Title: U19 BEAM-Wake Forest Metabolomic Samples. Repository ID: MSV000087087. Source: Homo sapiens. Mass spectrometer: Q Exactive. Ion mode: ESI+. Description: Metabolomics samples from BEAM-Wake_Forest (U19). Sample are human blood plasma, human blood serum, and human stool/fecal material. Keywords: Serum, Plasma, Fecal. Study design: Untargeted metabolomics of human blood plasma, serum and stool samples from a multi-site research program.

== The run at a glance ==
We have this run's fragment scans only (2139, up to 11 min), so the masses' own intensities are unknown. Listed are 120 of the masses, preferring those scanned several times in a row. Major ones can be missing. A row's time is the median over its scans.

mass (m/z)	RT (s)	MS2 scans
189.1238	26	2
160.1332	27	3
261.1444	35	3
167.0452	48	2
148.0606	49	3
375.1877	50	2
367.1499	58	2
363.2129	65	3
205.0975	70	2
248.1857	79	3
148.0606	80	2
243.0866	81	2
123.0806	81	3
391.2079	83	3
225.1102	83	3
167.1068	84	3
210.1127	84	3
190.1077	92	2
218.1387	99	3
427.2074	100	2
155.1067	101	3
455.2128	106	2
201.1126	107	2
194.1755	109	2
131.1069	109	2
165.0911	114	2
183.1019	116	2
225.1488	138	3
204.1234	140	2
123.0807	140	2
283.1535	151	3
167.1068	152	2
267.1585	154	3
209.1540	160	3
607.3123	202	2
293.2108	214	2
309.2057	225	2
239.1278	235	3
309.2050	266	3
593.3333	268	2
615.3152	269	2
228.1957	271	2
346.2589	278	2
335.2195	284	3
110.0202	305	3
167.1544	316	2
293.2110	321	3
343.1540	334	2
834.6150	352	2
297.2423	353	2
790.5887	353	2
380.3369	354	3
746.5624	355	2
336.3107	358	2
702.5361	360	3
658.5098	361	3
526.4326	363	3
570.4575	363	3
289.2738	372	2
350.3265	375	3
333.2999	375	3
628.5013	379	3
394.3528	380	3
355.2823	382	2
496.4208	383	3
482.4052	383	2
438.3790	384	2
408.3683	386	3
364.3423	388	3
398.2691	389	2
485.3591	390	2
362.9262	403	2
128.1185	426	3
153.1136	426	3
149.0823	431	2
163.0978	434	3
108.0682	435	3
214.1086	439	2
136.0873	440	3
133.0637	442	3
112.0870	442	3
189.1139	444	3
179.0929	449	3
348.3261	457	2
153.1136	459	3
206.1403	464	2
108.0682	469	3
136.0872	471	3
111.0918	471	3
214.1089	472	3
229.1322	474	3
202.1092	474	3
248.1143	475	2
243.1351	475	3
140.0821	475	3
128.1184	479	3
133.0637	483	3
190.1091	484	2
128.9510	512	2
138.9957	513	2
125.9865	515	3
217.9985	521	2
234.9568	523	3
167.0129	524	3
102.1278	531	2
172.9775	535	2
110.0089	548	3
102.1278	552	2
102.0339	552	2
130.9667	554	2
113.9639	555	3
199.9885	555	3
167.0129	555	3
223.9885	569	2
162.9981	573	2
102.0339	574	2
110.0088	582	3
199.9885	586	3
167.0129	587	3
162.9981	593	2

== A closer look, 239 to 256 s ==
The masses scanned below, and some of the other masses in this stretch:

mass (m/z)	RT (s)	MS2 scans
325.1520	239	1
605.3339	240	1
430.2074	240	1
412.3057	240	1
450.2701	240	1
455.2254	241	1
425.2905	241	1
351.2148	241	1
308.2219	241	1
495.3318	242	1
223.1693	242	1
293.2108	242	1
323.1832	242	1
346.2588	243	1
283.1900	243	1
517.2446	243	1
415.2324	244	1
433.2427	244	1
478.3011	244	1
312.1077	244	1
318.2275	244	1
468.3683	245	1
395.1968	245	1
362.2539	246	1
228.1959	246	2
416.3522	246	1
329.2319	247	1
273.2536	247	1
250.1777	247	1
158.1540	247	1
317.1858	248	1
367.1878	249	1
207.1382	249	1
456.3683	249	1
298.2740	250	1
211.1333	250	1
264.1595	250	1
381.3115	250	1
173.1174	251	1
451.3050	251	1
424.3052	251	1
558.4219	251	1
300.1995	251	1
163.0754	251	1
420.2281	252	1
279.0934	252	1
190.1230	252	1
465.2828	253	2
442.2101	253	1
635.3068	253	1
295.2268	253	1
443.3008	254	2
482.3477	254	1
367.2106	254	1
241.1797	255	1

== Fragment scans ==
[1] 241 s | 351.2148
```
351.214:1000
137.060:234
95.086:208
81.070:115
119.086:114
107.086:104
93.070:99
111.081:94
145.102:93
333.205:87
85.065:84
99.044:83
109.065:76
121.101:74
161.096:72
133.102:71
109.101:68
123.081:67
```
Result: Best ion formula, uncertain: C18H32NaO5+. Another ion of the same compound would help confirm this.
Peaks:
- 81.070: C6H9+
- 85.065: C5H9O+
- 93.070: C7H9+
- 95.086: C7H11+
- 99.044: C5H7O2+
- 107.086: C8H11+
- 109.065: C7H9O+
- 109.101: C8H13+
- 111.081: C7H11O+
- 119.086: C9H11+
- 121.101: C9H13+
- 123.081: C8H11O+
- 133.102: C10H13+
- 137.060: C8H9O2+
- 145.102: C11H13+
- 161.096: C11H13O+
- 333.205: C18H30NaO4+
- 351.214: C18H32NaO5+ precursor

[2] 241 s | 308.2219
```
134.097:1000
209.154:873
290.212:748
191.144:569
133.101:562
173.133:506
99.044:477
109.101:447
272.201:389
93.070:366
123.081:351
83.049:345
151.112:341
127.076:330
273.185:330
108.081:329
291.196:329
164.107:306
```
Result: Ion formula C18H30NO3+; adduct and structure open.
Peaks:
- 83.049: C5H7O+
- 93.070: C7H9+
- 99.044: C5H7O2+
- 108.081: C7H10N+
- 109.101: C8H13+
- 123.081: C8H11O+
- 127.076: C7H11O2+
- 133.101: C10H13+
- 134.097: C9H12N+
- 151.112: C10H15O+
- 164.107: C10H14NO+
- 173.133: C13H17+
- 191.144: C13H19O+
- 209.154: C13H21O2+
- 272.201: C18H26NO+
- 273.185: C18H25O2+
- 290.212: C18H28NO2+
- 291.196: C18H27O3+

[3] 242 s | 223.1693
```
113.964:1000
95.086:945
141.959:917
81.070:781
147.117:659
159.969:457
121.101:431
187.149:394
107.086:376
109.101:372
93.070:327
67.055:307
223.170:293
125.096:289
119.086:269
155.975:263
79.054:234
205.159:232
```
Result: Ion formula C14H23O2+; adduct and structure open.
Peaks:
- 67.055: C5H7+
- 79.054: C6H7+
- 81.070: C6H9+
- 93.070: C7H9+
- 95.086: C7H11+
- 107.086: C8H11+
- 109.101: C8H13+
- 119.086: C9H11+
- 121.101: C9H13+
- 125.096: C8H13O+
- 147.117: C11H15+
- 187.149: C14H19+
- 205.159: C14H21O+
- 223.170: C14H23O2+ precursor

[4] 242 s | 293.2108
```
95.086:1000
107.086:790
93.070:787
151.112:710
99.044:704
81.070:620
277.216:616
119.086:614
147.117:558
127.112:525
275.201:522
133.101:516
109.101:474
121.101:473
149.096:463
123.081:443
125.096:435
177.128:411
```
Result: Ion formula C18H29O3+; adduct and structure open.
Peaks:
- 81.070: C6H9+
- 93.070: C7H9+
- 95.086: C7H11+
- 99.044: C5H7O2+
- 107.086: C8H11+
- 109.101: C8H13+
- 119.086: C9H11+
- 121.101: C9H13+
- 123.081: C8H11O+
- 125.096: C8H13O+
- 127.112: C8H15O+
- 133.101: C10H13+
- 147.117: C11H15+
- 149.096: C10H13O+
- 151.112: C10H15O+
- 177.128: C12H17O+
- 275.201: C18H27O2+

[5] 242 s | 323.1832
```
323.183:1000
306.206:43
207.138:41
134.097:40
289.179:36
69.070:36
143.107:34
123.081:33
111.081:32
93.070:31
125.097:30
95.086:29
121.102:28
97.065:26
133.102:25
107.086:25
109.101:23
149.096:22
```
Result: Ion C16H28NaO5+, likely [M+Na]+ of C16H28O5; structure open. Another ion of the same compound would help confirm this.
Peaks:
- 69.070: C5H9+
- 93.070: C7H9+
- 95.086: C7H11+
- 97.065: C6H9O+
- 107.086: C8H11+
- 109.101: C8H13+
- 111.081: C7H11O+
- 121.102: C9H13+
- 123.081: C8H11O+
- 125.097: C8H13O+
- 133.102: C10H13+
- 143.107: C8H15O2+
- 149.096: C10H13O+
- 207.138: C13H19O2+
- 323.183: C16H28NaO5+ precursor

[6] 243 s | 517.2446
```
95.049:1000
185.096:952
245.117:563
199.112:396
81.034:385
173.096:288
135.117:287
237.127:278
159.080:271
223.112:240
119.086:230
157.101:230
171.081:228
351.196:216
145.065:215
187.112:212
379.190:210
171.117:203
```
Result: Ion C28H37O9+, likely [M+H]+ of C28H36O9; structure open.
Peaks:
- 81.034: C5H5O+
- 95.049: C6H7O+
- 119.086: C9H11+
- 135.117: C10H15+
- 145.065: C10H9O+
- 157.101: C12H13+
- 159.080: C11H11O+
- 171.081: C12H11O+
- 171.117: C13H15+
- 173.096: C12H13O+
- 185.096: C13H13O+
- 187.112: C13H15O+
- 199.112: C14H15O+
- 223.112: C16H15O+
- 237.127: C17H17O+
- 245.117: C15H17O3+
- 351.196: C23H27O3+
- 379.190: C24H27O4+

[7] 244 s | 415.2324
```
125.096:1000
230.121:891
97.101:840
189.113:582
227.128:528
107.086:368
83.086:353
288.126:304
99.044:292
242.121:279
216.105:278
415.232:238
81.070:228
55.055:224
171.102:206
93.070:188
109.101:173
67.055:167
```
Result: Ion formula C21H35O8+; adduct and structure open. A better scan would help confirm this.
Peaks:
- 55.055: C4H7+
- 67.055: C5H7+
- 81.070: C6H9+
- 83.086: C6H11+
- 93.070: C7H9+
- 97.101: C7H13+
- 99.044: C5H7O2+
- 107.086: C8H11+
- 109.101: C8H13+
- 125.096: C8H13O+
- 171.102: C9H15O3+
- 189.113: C9H17O4+
- 227.128: C12H19O4+
- 415.232: C21H35O8+ precursor

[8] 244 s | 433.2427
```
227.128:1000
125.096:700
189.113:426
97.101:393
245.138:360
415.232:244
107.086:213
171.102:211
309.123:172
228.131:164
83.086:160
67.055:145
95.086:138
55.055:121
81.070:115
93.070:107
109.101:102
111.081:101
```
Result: Best ion formula, uncertain: C21H37O9+.
Peaks:
- 55.055: C4H7+
- 67.055: C5H7+
- 81.070: C6H9+
- 83.086: C6H11+
- 93.070: C7H9+
- 95.086: C7H11+
- 97.101: C7H13+
- 107.086: C8H11+
- 109.101: C8H13+
- 111.081: C7H11O+
- 125.096: C8H13O+
- 171.102: C9H15O3+
- 189.113: C9H17O4+
- 227.128: C12H19O4+
- 245.138: C12H21O5+
- 415.232: C21H35O8+

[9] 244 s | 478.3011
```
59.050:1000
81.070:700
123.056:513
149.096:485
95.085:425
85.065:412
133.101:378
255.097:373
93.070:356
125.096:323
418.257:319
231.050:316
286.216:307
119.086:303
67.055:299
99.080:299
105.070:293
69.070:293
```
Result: Best ion formula, uncertain: C23H44NO9+. A better scan would help confirm this.
Peaks:
- 59.050: C3H7O+
- 67.055: C5H7+
- 69.070: C5H9+
- 81.070: C6H9+
- 85.065: C5H9O+
- 93.070: C7H9+
- 95.085: C7H11+
- 99.080: C6H11O+
- 105.070: C8H9+
- 119.086: C9H11+
- 125.096: C8H13O+
- 133.101: C10H13+
- 149.096: C10H13O+
- 231.050: C9H11O7+

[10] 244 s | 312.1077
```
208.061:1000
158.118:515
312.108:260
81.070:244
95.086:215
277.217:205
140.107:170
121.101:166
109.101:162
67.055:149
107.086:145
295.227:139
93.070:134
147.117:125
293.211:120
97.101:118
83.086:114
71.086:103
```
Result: Ion C14H18NO7+, likely [M+H]+ of C14H17NO7; structure open.
Peaks:
- 67.055: C5H7+
- 71.086: C5H11+
- 81.070: C6H9+
- 83.086: C6H11+
- 93.070: C7H9+
- 95.086: C7H11+
- 97.101: C7H13+
- 107.086: C8H11+
- 109.101: C8H13+
- 121.101: C9H13+
- 140.107: C8H14NO+
- 147.117: C11H15+
- 208.061: C10H10NO4+
- 312.108: C14H18NO7+ precursor

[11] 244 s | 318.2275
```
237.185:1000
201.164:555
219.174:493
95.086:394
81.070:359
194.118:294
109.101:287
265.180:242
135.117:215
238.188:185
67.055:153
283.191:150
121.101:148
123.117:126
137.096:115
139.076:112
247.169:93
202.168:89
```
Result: Comes out with scan 5, and together they fit one molecule, C16H28O5, as [M+Na]+ there and [M+NH4]+ here. The ion is then C16H32NO5+.
Peaks:
- 67.055: C5H7+
- 81.070: C6H9+
- 95.086: C7H11+
- 109.101: C8H13+
- 121.101: C9H13+
- 123.117: C9H15+
- 135.117: C10H15+
- 137.096: C9H13O+
- 139.076: C8H11O2+
- 201.164: C15H21+
- 219.174: C15H23O+
- 237.185: C15H25O2+
- 247.169: C16H23O2+
- 265.180: C16H25O3+
- 283.191: C16H27O4+

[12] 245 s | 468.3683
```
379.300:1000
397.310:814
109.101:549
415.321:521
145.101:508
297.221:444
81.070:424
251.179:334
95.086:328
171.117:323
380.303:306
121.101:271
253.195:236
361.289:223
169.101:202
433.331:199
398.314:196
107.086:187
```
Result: Ion C27H50NO5+, likely [M+NH4]+ of C27H46O5; structure open. Likely class: Steroids and steroid derivatives.
Peaks:
- 81.070: C6H9+
- 95.086: C7H11+
- 107.086: C8H11+
- 109.101: C8H13+
- 121.101: C9H13+
- 145.101: C11H13+
- 169.101: C13H13+
- 171.117: C13H15+
- 251.179: C19H23+
- 253.195: C19H25+
- 379.300: C27H39O+
- 397.310: C27H41O2+
- 415.321: C27H43O3+
- 433.331: C27H45O4+

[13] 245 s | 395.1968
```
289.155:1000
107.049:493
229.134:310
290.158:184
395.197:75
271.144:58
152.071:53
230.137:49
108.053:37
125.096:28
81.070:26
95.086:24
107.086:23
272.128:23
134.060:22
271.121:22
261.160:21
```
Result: Ion C23H27N2O4+, likely [M+H]+ of C23H26N2O4; structure open.
Peaks:
- 107.049: C7H7O+
- 152.071: C8H10NO2+
- 229.134: C14H17N2O+
- 271.144: C16H19N2O2+
- 289.155: C16H21N2O3+
- 395.197: C23H27N2O4+ precursor

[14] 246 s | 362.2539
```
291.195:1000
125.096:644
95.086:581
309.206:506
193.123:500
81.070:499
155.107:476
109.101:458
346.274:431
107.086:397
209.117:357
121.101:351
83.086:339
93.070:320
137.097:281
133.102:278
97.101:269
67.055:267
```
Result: Ion C18H36NO6+, likely [M+NH4]+ of C18H32O6; structure open.
Peaks:
- 67.055: C5H7+
- 81.070: C6H9+
- 83.086: C6H11+
- 93.070: C7H9+
- 95.086: C7H11+
- 97.101: C7H13+
- 107.086: C8H11+
- 109.101: C8H13+
- 121.101: C9H13+
- 125.096: C8H13O+
- 133.102: C10H13+
- 137.097: C9H13O+
- 155.107: C9H15O2+
- 193.123: C12H17O2+
- 291.195: C18H27O3+
- 309.206: C18H29O4+

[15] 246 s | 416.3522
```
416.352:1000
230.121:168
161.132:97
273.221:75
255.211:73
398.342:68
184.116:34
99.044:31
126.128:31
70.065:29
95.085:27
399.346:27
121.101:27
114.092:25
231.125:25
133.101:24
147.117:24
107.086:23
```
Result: [M+H]+ of C27H45NO2; best candidate, uncertain: Tomatidine, CC1CCC2(NC1)OC1CC3C4CCC5CC(O)CCC5(C)C4CCC3(C)C1C2C. Likely class: Steroids and steroid derivatives.
Chance of each structure for C27H45NO2 [M+H]+:
- Tomatidine, CC1CCC2(NC1)OC1CC3C4CCC5CC(O)CCC5(C)C4CCC3(C)C1C2C, p=67%
- CC1=C(CCC(C)CN)OC2CC3C4CCC5CC(O)CCC5(C)C4CCC3(C)C12, p=4%
- COC1CCC2C(CCC3C2CCC2(C)C3CC3OC4(CCC(C)CN4)C(C)C32)C1, p=3%
- none of these, p=26%
Peaks:
- 70.065: C4H8N+
- 95.085: C7H11+
- 99.044: C5H7O2+
- 107.086: C8H11+
- 114.092: C6H12NO+
- 121.101: C9H13+
- 126.128: C8H16N+
- 133.101: C10H13+
- 147.117: C11H15+
- 161.132: C12H17+
- 255.211: C19H27+
- 273.221: C19H29O+
- 398.342: C27H44NO+
- 416.352: C27H46NO2+ precursor

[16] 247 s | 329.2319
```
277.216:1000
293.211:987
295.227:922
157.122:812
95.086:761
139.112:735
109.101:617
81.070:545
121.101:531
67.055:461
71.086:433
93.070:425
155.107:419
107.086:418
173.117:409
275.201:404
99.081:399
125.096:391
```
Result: Ion C18H33O5+, likely [M+H]+ of C18H32O5; structure open.
Peaks:
- 67.055: C5H7+
- 71.086: C5H11+
- 81.070: C6H9+
- 93.070: C7H9+
- 95.086: C7H11+
- 99.081: C6H11O+
- 107.086: C8H11+
- 109.101: C8H13+
- 121.101: C9H13+
- 125.096: C8H13O+
- 139.112: C9H15O+
- 155.107: C9H15O2+
- 157.122: C9H17O2+
- 173.117: C9H17O3+
- 275.201: C18H27O2+
- 293.211: C18H29O3+

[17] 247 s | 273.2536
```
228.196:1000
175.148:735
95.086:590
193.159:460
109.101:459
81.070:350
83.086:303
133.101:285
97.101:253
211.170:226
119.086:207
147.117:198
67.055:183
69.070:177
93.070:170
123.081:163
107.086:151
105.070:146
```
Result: Best ion formula, uncertain: C15H33N2O2+. This spectrum alone may not be enough to confirm it.
Peaks:
- 67.055: C5H7+
- 69.070: C5H9+
- 81.070: C6H9+
- 83.086: C6H11+
- 93.070: C7H9+
- 95.086: C7H11+
- 97.101: C7H13+
- 105.070: C8H9+
- 107.086: C8H11+
- 109.101: C8H13+
- 119.086: C9H11+
- 123.081: C8H11O+
- 133.101: C10H13+
- 147.117: C11H15+
- 228.196: C13H26NO2+

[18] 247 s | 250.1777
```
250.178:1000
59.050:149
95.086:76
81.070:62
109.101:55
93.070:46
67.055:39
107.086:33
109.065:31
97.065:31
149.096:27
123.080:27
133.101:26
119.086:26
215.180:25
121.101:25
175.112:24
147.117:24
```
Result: Tentatively 13-aminotridec-8-enoic acid, NCCCCC=CCCCCCCC(=O)O or a related isomer (C13H25NO2, [M+Na]+). Likely class: Fatty Acyls. Another ion of the same compound would help confirm this.
Peaks:
- 59.050: C3H7O+
- 67.055: C5H7+
- 81.070: C6H9+
- 93.070: C7H9+
- 95.086: C7H11+
- 97.065: C6H9O+
- 107.086: C8H11+
- 109.065: C7H9O+
- 109.101: C8H13+
- 119.086: C9H11+
- 121.101: C9H13+
- 123.080: C8H11O+
- 133.101: C10H13+
- 147.117: C11H15+
- 149.096: C10H13O+
- 250.178: C13H25NNaO2+ precursor

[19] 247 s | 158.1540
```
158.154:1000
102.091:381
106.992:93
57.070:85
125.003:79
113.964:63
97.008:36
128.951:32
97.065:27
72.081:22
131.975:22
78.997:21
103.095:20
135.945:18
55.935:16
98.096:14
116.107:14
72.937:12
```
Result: Ion formula C9H20NO+; adduct and structure open.
Peaks:
- 57.070: C4H9+
- 72.081: C4H10N+
- 102.091: C5H12NO+
- 158.154: C9H20NO+ precursor

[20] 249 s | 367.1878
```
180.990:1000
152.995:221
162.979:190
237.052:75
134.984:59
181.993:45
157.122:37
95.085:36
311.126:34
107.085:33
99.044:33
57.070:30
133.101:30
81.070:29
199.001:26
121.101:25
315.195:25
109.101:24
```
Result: Appears at about the same time as scan 16, and the two masses fit one molecule, C18H32O5, as [M+H]+ there and [M+K]+ here. From this scan alone: Ion C16H32O7P+, likely [M+H]+ of C16H31O7P; structure open.
Chance of each structure for C16H31O7P [M+H]+:
- CCCCOC(=O)CC(C(=O)O)P(=O)(OCCCC)OCCCC (in silico), p=7%
- CCCCOC(=O)CC(C(=O)OCCCC)P(=O)(OCC)OCC (in silico), p=5%
- none of these, p=88%
Peaks:
- 134.984: C3H4O4P+
- 152.995: C3H6O5P+
- 162.979: C4H4O5P+
- 180.990: C4H6O6P+
- 237.052: C8H14O6P+

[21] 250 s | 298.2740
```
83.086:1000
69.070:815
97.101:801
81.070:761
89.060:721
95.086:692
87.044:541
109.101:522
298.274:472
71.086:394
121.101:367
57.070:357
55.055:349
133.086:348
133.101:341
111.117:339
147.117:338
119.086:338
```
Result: Ion formula C18H36NO2+; adduct and structure open.
Peaks:
- 55.055: C4H7+
- 57.070: C4H9+
- 69.070: C5H9+
- 71.086: C5H11+
- 81.070: C6H9+
- 83.086: C6H11+
- 87.044: C4H7O2+
- 95.086: C7H11+
- 97.101: C7H13+
- 109.101: C8H13+
- 111.117: C8H15+
- 119.086: C9H11+
- 121.101: C9H13+
- 133.101: C10H13+
- 147.117: C11H15+
- 298.274: C18H36NO2+ precursor

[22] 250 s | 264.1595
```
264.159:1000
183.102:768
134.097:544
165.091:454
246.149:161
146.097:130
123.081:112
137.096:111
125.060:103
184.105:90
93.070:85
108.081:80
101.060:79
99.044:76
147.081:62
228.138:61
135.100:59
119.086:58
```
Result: Ion formula C15H22NO3+; adduct and structure open.
Peaks:
- 93.070: C7H9+
- 99.044: C5H7O2+
- 101.060: C5H9O2+
- 108.081: C7H10N+
- 119.086: C9H11+
- 123.081: C8H11O+
- 125.060: C7H9O2+
- 134.097: C9H12N+
- 137.096: C9H13O+
- 146.097: C10H12N+
- 147.081: C10H11O+
- 165.091: C10H13O2+
- 183.102: C10H15O3+
- 228.138: C15H18NO+
- 246.149: C15H20NO2+
- 264.159: C15H22NO3+ precursor

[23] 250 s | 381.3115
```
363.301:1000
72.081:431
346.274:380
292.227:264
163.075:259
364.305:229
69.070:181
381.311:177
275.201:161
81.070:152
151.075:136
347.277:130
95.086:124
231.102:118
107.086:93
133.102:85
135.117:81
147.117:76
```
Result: Ion C22H41N2O3+, likely [M+H]+ of C22H40N2O3; structure open.
Peaks:
- 69.070: C5H9+
- 72.081: C4H10N+
- 81.070: C6H9+
- 95.086: C7H11+
- 107.086: C8H11+
- 133.102: C10H13+
- 135.117: C10H15+
- 147.117: C11H15+
- 151.075: C9H11O2+
- 163.075: C10H11O2+
- 292.227: C18H30NO2+
- 346.274: C22H36NO2+
- 363.301: C22H39N2O2+
- 381.311: C22H41N2O3+ precursor

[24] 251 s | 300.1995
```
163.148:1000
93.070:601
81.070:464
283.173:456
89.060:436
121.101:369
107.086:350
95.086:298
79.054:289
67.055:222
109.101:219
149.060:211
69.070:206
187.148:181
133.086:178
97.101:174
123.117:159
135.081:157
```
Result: Ion formula C16H30NO2S+; adduct and structure open.
Peaks:
- 67.055: C5H7+
- 69.070: C5H9+
- 79.054: C6H7+
- 81.070: C6H9+
- 93.070: C7H9+
- 95.086: C7H11+
- 97.101: C7H13+
- 107.086: C8H11+
- 109.101: C8H13+
- 121.101: C9H13+
- 123.117: C9H15+
- 135.081: C9H11O+
- 149.060: C9H9O2+
- 163.148: C12H19+
- 187.148: C14H19+
- 283.173: C16H27O2S+

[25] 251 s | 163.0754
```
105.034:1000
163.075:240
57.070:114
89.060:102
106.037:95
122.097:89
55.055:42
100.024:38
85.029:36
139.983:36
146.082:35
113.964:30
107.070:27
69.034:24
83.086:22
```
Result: Ion formula C10H11O2+; adduct and structure open.
Peaks:
- 55.055: C4H7+
- 105.034: C7H5O+
- 163.075: C10H11O2+ precursor

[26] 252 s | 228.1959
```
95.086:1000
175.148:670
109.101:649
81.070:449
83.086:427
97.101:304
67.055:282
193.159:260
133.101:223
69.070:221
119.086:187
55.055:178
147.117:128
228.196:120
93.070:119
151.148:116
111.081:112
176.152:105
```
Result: Appears at about the same time as scan 18, and together they fit one molecule, C13H25NO2, as [M+Na]+ there and [M+H]+ here. The ion is then C13H26NO2+.
Peaks:
- 55.055: C4H7+
- 67.055: C5H7+
- 69.070: C5H9+
- 81.070: C6H9+
- 83.086: C6H11+
- 93.070: C7H9+
- 95.086: C7H11+
- 97.101: C7H13+
- 109.101: C8H13+
- 111.081: C7H11O+
- 119.086: C9H11+
- 133.101: C10H13+
- 147.117: C11H15+
- 151.148: C11H19+
- 175.148: C13H19+
- 193.159: C13H21O+
- 228.196: C13H26NO2+ precursor

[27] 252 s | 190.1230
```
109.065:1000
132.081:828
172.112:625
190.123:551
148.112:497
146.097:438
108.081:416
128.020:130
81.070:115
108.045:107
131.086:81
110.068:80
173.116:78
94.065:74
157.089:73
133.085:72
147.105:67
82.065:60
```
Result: Ion C12H16NO+, likely [M+H]+ of C12H15NO; structure open.
Peaks:
- 81.070: C6H9+
- 82.065: C5H8N+
- 94.065: C6H8N+
- 108.045: C6H6NO+
- 108.081: C7H10N+
- 109.065: C7H9O+
- 131.086: C10H11+
- 132.081: C9H10N+
- 146.097: C10H12N+
- 148.112: C10H14N+
- 172.112: C12H14N+
- 190.123: C12H16NO+ precursor

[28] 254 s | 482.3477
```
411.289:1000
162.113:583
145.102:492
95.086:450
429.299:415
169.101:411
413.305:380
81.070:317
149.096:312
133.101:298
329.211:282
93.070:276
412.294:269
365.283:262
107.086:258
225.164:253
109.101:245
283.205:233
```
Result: Ion formula C27H48NO6+; adduct and structure open. Likely class: Steroids and steroid derivatives.
Peaks:
- 81.070: C6H9+
- 93.070: C7H9+
- 95.086: C7H11+
- 107.086: C8H11+
- 109.101: C8H13+
- 133.101: C10H13+
- 145.102: C11H13+
- 149.096: C10H13O+
- 162.113: C7H16NO3+
- 169.101: C13H13+
- 225.164: C17H21+
- 365.283: C26H37O+
- 411.289: C27H39O3+
- 429.299: C27H41O4+

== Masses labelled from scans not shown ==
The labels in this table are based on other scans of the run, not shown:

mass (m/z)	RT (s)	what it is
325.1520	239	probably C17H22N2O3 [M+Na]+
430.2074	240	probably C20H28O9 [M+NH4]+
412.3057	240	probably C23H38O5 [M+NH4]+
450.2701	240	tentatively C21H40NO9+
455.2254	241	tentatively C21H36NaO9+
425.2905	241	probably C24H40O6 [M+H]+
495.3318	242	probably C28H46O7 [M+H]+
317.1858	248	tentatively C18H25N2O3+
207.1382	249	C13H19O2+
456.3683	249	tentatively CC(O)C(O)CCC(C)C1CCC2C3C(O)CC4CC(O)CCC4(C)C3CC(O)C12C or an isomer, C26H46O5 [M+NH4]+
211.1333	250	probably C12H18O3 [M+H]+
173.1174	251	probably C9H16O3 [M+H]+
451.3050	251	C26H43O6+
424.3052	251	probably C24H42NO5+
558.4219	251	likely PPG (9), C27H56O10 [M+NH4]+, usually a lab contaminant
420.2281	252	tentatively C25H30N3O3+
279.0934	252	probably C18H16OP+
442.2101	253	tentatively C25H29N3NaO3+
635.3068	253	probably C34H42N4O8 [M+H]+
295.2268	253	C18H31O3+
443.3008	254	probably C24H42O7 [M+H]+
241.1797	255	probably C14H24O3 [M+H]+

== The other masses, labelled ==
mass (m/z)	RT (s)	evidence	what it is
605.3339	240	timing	probably [2M+H]+ of the molecule that gives 325.1520 (C17H22N2O3)
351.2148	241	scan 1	tentatively C18H32NaO5+
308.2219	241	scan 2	C18H30NO3+
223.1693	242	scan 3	C14H23O2+
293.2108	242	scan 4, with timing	probably [M+H-2H2O]+ of the molecule that gives 329.2319 (C18H32O5)
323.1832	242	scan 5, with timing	probably [M+Na]+ of the molecule that gives 318.2275 (C16H28O5)
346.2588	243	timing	probably [M+NH4]+ of the molecule that gives 329.2319 (C18H32O5)
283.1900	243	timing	probably [M+H-H2O]+ of the molecule that gives 318.2275 (C16H28O5)
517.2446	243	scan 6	probably C28H36O9 [M+H]+
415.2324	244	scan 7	probably C21H35O8+
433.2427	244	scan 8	tentatively C21H37O9+
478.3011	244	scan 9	tentatively C23H44NO9+
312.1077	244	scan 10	probably C14H17NO7 [M+H]+
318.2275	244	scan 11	probably C16H28O5 [M+NH4]+
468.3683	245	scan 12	probably C27H46O5 [M+NH4]+
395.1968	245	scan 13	probably C23H26N2O4 [M+H]+
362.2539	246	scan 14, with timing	probably [2M+NH4]+ of the molecule that gives 173.1174 (C9H16O3)
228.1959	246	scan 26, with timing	probably [M+H]+ of the molecule that gives 250.1777 (tentatively 13-aminotridec-8-enoic acid or an isomer)
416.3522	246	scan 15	tentatively Tomatidine, C27H45NO2 [M+H]+
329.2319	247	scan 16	probably C18H32O5 [M+H]+
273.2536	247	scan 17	tentatively C15H33N2O2+
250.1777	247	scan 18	tentatively 13-aminotridec-8-enoic acid or an isomer, C13H25NO2 [M+Na]+
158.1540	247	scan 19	C9H20NO+
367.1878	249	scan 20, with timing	probably C16H31O7P [M+H]+, though it may just be [M+K]+ of the molecule that gives 329.2319 (C18H32O5)
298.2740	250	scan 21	C18H36NO2+
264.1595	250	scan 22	C15H22NO3+
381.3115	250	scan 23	probably C22H40N2O3 [M+H]+
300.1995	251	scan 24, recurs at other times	C16H30NO2S+ (perhaps background, or a peak's tail)
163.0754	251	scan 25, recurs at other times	C10H11O2+ (perhaps background, or a peak's tail)
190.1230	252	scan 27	probably C12H15NO [M+H]+
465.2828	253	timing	probably [M+Na]+ of the molecule that gives 443.3008 (C24H42O7)
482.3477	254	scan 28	C27H48NO6+
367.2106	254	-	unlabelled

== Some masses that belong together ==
- At 239 s, 2 masses probably come from one molecule, C17H22N2O3: 325.1520 [M+Na]+ and 605.3339 [2M+H]+.
- At 244 s, 3 masses probably come from one molecule, C16H28O5: 318.2275 [M+NH4]+, 323.1832 [M+Na]+ and 283.1900 [M+H-H2O]+.
- At 247 s, 3 masses probably come from one molecule, C18H32O5: 329.2319 [M+H]+, 346.2588 [M+NH4]+ and 293.2108 [M+H-2H2O]+.
- At 247 s, 2 masses probably come from one molecule, tentatively 13-aminotridec-8-enoic acid or an isomer (C13H25NO2): 250.1777 [M+Na]+ and 228.1959 [M+H]+.
- At 251 s, 2 masses probably come from one molecule, C9H16O3: 173.1174 [M+H]+ and 362.2539 [2M+NH4]+.
- At 254 s, 2 masses probably come from one molecule, C24H42O7: 443.3008 [M+H]+ and 465.2828 [M+Na]+.